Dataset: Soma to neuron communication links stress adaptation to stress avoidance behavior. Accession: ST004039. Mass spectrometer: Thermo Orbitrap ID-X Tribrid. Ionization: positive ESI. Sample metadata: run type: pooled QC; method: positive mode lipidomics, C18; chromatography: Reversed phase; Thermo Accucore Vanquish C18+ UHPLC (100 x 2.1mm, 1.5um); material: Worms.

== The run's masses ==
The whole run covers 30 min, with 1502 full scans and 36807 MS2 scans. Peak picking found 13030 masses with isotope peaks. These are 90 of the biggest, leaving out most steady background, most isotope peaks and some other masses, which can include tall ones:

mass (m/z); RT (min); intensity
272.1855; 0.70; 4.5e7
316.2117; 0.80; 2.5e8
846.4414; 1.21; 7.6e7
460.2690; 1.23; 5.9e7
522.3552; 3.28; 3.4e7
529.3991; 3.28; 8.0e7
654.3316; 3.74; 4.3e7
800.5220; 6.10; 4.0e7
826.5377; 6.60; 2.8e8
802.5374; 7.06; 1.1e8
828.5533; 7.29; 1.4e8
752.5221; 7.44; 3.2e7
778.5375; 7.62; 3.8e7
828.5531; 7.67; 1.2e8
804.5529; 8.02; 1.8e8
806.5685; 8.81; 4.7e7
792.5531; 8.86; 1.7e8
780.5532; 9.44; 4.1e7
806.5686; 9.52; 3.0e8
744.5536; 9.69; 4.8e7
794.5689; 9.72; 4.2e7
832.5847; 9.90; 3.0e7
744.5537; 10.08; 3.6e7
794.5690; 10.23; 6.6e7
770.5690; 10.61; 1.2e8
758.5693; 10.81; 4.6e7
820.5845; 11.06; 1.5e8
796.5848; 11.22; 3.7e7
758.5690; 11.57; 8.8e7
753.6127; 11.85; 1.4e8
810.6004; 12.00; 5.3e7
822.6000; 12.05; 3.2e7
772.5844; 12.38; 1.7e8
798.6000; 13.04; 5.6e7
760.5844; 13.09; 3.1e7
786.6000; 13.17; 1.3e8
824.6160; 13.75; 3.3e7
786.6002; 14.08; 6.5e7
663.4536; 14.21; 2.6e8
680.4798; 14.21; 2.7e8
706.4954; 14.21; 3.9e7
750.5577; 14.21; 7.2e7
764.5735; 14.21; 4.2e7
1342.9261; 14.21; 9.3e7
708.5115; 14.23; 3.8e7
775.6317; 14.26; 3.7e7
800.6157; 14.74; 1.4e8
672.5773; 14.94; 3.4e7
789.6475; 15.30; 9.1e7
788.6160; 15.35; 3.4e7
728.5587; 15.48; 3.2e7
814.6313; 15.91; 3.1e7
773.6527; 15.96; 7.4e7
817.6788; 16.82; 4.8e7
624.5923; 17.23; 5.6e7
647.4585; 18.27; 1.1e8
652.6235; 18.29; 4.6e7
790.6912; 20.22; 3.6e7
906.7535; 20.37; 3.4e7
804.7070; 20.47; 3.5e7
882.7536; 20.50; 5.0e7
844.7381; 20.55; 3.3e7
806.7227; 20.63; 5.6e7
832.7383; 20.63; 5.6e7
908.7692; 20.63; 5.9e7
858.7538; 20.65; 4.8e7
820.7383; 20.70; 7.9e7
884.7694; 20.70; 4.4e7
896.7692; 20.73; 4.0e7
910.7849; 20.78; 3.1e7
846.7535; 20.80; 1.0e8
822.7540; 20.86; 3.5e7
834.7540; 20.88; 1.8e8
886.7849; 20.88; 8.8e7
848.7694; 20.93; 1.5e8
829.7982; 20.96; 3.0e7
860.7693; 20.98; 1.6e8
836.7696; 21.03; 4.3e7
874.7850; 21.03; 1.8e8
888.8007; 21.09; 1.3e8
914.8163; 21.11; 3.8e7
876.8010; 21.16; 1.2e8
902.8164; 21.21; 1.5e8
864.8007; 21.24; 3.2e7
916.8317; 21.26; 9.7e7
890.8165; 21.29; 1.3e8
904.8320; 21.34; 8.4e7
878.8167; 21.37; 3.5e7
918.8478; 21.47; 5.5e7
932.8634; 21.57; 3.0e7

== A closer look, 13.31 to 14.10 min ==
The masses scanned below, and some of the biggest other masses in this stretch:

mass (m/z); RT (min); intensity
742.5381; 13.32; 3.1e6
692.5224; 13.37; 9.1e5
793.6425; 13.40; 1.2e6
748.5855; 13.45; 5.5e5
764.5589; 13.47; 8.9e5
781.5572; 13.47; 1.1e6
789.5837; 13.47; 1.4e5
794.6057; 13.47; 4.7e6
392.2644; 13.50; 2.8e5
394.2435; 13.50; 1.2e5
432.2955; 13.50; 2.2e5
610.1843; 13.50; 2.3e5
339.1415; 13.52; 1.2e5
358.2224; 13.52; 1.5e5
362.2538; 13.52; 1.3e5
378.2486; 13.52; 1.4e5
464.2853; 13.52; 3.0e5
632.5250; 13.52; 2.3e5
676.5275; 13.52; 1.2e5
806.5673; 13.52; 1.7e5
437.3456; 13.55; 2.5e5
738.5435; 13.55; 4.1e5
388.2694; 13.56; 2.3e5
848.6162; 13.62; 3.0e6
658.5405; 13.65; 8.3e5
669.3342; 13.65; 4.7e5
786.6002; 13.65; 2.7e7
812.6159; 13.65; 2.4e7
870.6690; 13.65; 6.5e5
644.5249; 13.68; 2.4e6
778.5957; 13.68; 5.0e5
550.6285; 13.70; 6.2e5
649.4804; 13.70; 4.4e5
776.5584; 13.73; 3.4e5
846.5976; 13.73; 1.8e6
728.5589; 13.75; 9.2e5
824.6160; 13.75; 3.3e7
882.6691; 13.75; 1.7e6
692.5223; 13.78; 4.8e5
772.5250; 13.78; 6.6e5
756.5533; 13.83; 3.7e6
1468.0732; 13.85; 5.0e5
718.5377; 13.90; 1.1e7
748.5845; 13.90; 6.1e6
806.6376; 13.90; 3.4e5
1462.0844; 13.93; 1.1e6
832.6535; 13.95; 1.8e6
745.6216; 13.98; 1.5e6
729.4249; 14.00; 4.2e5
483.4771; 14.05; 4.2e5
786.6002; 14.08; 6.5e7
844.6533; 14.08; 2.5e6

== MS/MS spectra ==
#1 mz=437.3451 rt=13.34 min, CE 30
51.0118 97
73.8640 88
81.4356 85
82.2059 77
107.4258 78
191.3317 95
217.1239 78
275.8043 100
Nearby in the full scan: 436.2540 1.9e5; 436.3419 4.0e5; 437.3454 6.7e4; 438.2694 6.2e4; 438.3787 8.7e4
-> Ion formula probably C26H46NO4+. What was isolated is the M+1 isotope of that ion.

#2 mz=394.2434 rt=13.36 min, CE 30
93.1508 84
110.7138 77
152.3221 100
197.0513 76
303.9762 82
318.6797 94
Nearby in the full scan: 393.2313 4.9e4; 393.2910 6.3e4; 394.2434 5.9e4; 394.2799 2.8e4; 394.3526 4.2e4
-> Ion formula probably C18H36NO8+. Another ion of the same compound would help confirm this. Some main peaks are unassigned, so the spectrum may be mixed. The spectrum may be mixed.

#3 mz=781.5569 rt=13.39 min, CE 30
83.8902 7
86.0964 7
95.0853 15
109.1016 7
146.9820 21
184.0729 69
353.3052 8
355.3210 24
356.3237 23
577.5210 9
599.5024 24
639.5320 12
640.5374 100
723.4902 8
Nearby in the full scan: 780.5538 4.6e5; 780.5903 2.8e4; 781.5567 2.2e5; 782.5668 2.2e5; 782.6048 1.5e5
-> Ion formula C44H79NO8P+; adduct and structure open. What was isolated is the M+1 isotope of that ion.

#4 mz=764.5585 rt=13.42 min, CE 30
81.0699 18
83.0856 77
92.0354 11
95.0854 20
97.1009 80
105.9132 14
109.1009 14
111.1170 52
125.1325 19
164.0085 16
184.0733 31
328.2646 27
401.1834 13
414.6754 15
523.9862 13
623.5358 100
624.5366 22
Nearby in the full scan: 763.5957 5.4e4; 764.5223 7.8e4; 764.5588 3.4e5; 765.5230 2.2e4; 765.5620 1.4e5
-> Ion formula probably C44H79NO7P+.
Fragment ions:
  m/z 184.0733 C5H15NO4P+
  m/z 125.1325 C9H17+
  m/z 111.1170 C8H15+
  m/z 109.1009 C8H13+
  m/z 97.1009 C7H13+
  m/z 95.0854 C7H11+
  m/z 83.0856 C6H11+
  m/z 81.0699 C6H9+

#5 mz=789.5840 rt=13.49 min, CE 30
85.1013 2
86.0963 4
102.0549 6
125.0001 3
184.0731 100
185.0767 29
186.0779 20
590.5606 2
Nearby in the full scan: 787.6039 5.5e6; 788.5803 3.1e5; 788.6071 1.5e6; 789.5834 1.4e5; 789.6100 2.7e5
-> Ion formula probably C43H83NO9P+. The spectrum may be mixed.

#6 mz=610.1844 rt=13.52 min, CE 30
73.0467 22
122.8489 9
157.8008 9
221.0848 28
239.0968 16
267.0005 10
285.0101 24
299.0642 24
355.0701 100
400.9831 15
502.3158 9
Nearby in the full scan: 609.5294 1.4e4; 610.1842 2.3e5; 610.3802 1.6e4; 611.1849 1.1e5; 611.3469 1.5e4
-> Likely siloxane background ion. This scan alone may not settle the call.

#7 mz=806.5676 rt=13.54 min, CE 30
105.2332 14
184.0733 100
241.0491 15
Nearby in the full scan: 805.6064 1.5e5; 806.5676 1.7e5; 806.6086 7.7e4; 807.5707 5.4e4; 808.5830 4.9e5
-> Likely formula C46H80NO8P ([M+H]+, ion C46H81NO8P+). This scan alone may not settle the call.
Fragment ions:
  m/z 241.0491 C14H9O4+
  m/z 184.0733 C5H15NO4P+

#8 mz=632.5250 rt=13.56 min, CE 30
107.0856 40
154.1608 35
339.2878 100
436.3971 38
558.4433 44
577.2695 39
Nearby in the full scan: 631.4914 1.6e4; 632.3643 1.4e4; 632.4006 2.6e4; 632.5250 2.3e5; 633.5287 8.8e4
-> Ion formula probably C39H70NO5+.

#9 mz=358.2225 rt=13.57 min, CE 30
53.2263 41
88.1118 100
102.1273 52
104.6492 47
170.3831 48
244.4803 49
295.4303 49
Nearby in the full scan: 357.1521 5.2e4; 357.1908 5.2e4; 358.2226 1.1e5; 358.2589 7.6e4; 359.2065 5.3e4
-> Ion formula probably C18H32NO6+. Another ion of the same compound would help confirm this. Some main peaks are unassigned, so the spectrum may be mixed. The spectrum may be mixed.

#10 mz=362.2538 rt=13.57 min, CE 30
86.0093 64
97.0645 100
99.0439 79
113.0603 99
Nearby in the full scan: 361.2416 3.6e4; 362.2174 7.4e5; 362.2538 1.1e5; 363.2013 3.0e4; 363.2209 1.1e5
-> Ion formula probably C18H36NO6+. This scan alone may not settle the call. The spectrum may be mixed.
Fragment ions:
  m/z 113.0603 C6H9O2+
  m/z 99.0439 C5H7O2+
  m/z 97.0645 C6H9O+

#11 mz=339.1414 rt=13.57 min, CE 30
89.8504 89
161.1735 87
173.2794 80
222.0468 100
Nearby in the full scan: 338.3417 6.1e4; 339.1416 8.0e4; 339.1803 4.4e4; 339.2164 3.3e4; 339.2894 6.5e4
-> Ion formula probably C15H24NaO7+. Another ion of the same compound would help confirm this. Some main peaks are unassigned, so the spectrum may be mixed. The spectrum may be mixed.

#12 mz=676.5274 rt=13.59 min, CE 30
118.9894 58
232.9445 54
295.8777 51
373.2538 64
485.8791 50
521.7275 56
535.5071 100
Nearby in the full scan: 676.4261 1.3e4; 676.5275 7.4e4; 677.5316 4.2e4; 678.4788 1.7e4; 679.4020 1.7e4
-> Ion formula probably C37H75NO7P+.

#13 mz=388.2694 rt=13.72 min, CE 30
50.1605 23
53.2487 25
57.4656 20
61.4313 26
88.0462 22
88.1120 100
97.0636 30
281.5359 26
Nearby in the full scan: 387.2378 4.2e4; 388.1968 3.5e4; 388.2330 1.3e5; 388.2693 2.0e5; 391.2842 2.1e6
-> Ion formula probably C20H38NO6+. Another ion of the same compound would help confirm this. Some main peaks are unassigned, so the spectrum may be mixed. The spectrum may be mixed.

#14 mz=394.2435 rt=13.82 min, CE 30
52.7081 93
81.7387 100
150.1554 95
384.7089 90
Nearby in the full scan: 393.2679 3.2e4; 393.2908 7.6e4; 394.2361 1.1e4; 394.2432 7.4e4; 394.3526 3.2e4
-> Ion formula probably C18H36NO8+. Another ion of the same compound would help confirm this. Some main peaks are unassigned, so the spectrum may be mixed. The spectrum may be mixed.

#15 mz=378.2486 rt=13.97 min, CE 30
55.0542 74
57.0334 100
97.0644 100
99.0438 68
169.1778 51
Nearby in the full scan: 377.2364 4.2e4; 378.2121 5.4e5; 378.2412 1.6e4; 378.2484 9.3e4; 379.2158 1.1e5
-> Ion formula probably C18H36NO7+. The spectrum may be mixed.
Fragment ions:
  m/z 99.0438 C5H7O2+
  m/z 97.0644 C6H9O+
  m/z 57.0334 C3H5O+
  m/z 55.0542 C4H7+

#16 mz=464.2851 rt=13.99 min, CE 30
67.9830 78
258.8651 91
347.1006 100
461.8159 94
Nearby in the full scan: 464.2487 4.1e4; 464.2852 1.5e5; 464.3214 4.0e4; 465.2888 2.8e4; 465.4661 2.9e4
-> Ion formula probably C22H42NO9+. Another ion of the same compound would help confirm this. Some main peaks are unassigned, so the spectrum may be mixed.

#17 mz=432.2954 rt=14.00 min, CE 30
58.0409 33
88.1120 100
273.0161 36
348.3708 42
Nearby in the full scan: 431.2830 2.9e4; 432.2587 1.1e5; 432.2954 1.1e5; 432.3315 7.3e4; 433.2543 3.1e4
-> Ion formula probably C22H42NO7+. This scan alone may not settle the call. The spectrum may be mixed.
Fragment ions:
  m/z 88.1120 C5H14N+

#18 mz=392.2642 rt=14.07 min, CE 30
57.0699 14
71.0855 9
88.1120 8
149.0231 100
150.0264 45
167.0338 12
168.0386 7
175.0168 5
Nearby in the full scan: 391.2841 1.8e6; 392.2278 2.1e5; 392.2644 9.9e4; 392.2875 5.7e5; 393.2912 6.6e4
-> By mass alone: 88.1120 C5H14N+, 71.0855 C5H11+, 57.0699 C4H9+. No confident formula. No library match. The spectrum may be mixed.

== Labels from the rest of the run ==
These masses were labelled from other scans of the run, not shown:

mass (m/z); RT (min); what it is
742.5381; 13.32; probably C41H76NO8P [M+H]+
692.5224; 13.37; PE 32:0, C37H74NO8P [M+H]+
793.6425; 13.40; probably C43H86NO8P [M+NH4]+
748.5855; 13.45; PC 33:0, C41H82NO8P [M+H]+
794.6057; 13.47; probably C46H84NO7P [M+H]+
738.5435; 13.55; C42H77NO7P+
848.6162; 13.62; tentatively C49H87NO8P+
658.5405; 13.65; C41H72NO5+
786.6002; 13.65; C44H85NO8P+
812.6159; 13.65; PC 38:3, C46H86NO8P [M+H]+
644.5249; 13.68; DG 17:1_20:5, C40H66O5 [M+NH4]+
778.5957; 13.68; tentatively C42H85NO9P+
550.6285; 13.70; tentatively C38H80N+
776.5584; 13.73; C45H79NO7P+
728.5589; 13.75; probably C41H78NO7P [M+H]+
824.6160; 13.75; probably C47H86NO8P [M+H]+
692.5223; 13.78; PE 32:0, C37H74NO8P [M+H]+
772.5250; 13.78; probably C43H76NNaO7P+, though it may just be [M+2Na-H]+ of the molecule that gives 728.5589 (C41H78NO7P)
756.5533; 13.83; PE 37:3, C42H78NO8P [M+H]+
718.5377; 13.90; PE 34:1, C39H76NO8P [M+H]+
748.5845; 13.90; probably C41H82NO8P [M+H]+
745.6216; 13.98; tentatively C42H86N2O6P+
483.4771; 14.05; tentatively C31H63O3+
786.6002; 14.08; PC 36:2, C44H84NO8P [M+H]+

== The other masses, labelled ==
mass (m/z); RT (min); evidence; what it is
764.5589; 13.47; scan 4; tentatively C44H79NO7P+
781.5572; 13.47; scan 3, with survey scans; probably an isotope peak of 780.5538
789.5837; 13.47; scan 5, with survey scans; probably an isotope peak of 788.5807
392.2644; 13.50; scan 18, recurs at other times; unknown (perhaps background, or a peak's tail)
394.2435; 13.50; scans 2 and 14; tentatively C18H36NO8+ (the spectrum may be mixed)
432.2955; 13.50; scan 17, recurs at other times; tentatively C22H42NO7+ (the spectrum may be mixed) (perhaps background, or a peak's tail)
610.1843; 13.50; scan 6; probably a siloxane background ion
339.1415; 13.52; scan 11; tentatively C15H24NaO7+ (the spectrum may be mixed)
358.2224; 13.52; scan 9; tentatively C18H32NO6+ (the spectrum may be mixed)
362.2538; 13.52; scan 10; tentatively C18H36NO6+ (the spectrum may be mixed)
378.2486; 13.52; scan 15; tentatively C18H36NO7+ (the spectrum may be mixed)
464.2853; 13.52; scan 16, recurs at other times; tentatively C22H42NO9+ (the spectrum may be mixed) (perhaps background, or a peak's tail)
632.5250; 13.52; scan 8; tentatively C39H70NO5+
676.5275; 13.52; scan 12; tentatively C37H75NO7P+
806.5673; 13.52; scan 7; probably C46H80NO8P [M+H]+
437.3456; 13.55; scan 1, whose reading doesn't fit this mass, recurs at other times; unknown (perhaps background, or a peak's tail)
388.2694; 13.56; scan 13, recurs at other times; tentatively C20H38NO6+ (the spectrum may be mixed) (perhaps background, or a peak's tail)
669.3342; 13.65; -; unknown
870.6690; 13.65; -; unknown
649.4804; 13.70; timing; probably [M+Na]+ of the molecule that gives 644.5249 (DG 17:1_20:5)
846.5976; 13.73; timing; probably [M+Na]+ of the molecule that gives 824.6160 (C47H86NO8P)
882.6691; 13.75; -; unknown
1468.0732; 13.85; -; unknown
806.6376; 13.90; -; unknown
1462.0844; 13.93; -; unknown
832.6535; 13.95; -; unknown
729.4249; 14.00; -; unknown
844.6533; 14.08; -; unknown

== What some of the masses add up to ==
- At 13.68 min, 2 masses probably come from one molecule, DG 17:1_20:5 (C40H66O5): 644.5249 [M+NH4]+ and 649.4804 [M+Na]+.
- At 13.75 min, 2 masses probably come from one molecule, C47H86NO8P: 824.6160 [M+H]+ and 846.5976 [M+Na]+.